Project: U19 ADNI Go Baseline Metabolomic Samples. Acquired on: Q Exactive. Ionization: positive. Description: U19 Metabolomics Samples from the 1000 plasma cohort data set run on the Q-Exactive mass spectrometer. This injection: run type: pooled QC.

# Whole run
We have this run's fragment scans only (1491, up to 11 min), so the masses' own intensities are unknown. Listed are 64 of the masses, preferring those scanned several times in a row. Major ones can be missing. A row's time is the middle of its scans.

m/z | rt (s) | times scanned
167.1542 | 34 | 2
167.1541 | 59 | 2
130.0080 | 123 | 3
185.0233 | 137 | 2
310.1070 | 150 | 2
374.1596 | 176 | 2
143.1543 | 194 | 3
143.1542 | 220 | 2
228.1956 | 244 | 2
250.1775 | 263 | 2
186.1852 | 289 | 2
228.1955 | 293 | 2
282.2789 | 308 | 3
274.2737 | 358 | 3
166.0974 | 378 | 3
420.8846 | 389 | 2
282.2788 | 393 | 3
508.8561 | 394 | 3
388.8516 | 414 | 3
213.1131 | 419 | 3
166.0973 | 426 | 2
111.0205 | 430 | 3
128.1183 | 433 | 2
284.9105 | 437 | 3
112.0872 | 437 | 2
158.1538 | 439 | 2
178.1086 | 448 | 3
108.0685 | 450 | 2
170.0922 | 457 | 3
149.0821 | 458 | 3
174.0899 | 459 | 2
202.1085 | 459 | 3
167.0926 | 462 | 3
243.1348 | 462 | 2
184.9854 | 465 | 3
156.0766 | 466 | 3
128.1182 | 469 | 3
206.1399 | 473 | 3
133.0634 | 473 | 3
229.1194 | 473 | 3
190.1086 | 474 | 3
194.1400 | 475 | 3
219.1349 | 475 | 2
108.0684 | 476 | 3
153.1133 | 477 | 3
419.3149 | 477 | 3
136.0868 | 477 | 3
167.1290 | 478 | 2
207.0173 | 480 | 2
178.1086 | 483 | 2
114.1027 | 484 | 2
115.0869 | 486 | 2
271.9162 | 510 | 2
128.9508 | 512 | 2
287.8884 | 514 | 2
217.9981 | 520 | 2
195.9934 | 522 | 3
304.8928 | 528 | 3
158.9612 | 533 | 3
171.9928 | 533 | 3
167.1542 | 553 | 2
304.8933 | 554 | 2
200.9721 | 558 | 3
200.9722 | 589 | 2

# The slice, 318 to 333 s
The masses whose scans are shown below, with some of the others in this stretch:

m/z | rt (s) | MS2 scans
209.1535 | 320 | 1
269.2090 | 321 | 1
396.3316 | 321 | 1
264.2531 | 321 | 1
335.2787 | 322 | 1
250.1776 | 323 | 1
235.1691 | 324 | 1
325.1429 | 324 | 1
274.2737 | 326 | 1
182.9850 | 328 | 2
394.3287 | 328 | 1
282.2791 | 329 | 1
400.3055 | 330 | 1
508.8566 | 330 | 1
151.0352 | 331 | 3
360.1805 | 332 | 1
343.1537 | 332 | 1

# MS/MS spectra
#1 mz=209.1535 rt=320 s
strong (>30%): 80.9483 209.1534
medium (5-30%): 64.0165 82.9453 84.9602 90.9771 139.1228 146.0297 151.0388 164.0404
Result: Composition C13H21O2+; not identified further. This scan alone may not settle the call. Much of the strong signal is not assigned to this ion.

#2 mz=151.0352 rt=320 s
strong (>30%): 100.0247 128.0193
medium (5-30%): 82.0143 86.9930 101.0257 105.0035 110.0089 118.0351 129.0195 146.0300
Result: Likely magnesium adduct ion: MgC5H7N2O2+. Confidence 0.79.

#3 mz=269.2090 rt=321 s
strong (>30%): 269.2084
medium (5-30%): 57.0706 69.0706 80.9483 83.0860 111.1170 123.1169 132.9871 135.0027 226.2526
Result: Composition C14H30NaO3+; not identified further. This ion alone may not settle the call.

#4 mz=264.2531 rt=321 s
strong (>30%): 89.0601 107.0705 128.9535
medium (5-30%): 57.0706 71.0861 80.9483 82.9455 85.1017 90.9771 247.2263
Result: Precursor loses NH3 to 247.2263. Assigned product ions: 107.0705 C4H11O3+, 71.0861 C5H11+. C14H34NO3+; most likely C14H30O3 as [M+NH4]+. No structure assigned. Confidence 0.98. Likely class: Organooxygen compounds.
Structure candidates for C14H30O3 [M+NH4]+, most likely first: 2-(2-decoxyethoxy)ethanol, CCCCCCCCCCOCCOCCO 0.40 | 2-[2-(8-methylnonoxy)ethoxy]ethanol, CC(C)CCCCCCCOCCOCCO 0.09 | 2-[2-(7-methylnonoxy)ethoxy]ethanol, CCC(C)CCCCCCOCCOCCO 0.04 | 2-[2-(3-methylnonoxy)ethoxy]ethanol, CCCCCCC(C)CCOCCOCCO 0.03 | something else 0.44

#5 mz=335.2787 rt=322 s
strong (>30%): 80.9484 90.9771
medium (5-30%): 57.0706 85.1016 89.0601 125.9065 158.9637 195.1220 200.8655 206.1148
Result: Composition C18H39O5+; not identified further. This scan alone may not settle the call. Much of the strong signal is not assigned to this ion.

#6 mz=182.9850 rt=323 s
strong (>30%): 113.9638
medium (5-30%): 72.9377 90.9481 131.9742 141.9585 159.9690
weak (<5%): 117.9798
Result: Reads as inorganic or metal-containing ion. Confidence 0.80.

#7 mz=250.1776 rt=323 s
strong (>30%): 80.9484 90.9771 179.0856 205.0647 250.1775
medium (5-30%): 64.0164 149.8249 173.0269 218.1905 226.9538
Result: Composition C13H25NNaO2+; not identified further. This ion alone may not settle the call. Much of the strong signal is not assigned to this ion.

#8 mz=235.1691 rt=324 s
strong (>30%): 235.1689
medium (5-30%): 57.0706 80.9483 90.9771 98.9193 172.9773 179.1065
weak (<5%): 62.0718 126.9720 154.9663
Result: Precursor loses C4H8 to 179.1065. Assigned product ions: 179.1065 C11H15O2+, 57.0706 C4H9+. Likely 3,5-Ditert-butyl-4-hydroxybenzaldehyde, CC(C)(C)c1cc(C=O)cc(C(C)(C)C)c1O (C15H22O2, [M+H]+).

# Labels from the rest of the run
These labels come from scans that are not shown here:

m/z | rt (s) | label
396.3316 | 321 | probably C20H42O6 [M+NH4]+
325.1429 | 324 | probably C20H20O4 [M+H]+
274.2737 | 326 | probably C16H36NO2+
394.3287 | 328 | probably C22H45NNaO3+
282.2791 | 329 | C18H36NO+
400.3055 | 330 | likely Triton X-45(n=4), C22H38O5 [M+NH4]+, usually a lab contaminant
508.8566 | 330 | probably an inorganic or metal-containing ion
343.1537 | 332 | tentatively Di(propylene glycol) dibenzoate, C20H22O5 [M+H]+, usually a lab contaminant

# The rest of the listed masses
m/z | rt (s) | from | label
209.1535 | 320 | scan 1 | probably C13H21O2+ (the spectrum may be mixed)
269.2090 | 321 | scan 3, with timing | probably [M+Na]+ of the molecule that gives 264.2531 (C14H30O3)
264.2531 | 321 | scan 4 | probably C14H30O3 [M+NH4]+
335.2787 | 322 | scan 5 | probably C18H39O5+ (the spectrum may be mixed)
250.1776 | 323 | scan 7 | probably C13H25NNaO2+ (the spectrum may be mixed)
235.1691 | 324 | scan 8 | likely 3,5-Ditert-butyl-4-hydroxybenzaldehyde, C15H22O2 [M+H]+, usually a lab contaminant
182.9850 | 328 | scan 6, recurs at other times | probably an inorganic or metal-containing ion (perhaps background, or a peak's tail)
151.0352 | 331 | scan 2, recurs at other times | probably a magnesium adduct ion (perhaps background, or a peak's tail)
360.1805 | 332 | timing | probably [M+NH4]+ of the molecule that gives 343.1537 (tentatively Di(propylene glycol) dibenzoate), usually a lab contaminant

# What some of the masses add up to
- At 321 s, 2 masses probably come from one molecule, C14H30O3: 264.2531 [M+NH4]+ and 269.2090 [M+Na]+.
- At 332 s, 2 masses probably come from one molecule, tentatively Di(propylene glycol) dibenzoate (C20H22O5), usually a lab contaminant: 343.1537 [M+H]+ and 360.1805 [M+NH4]+.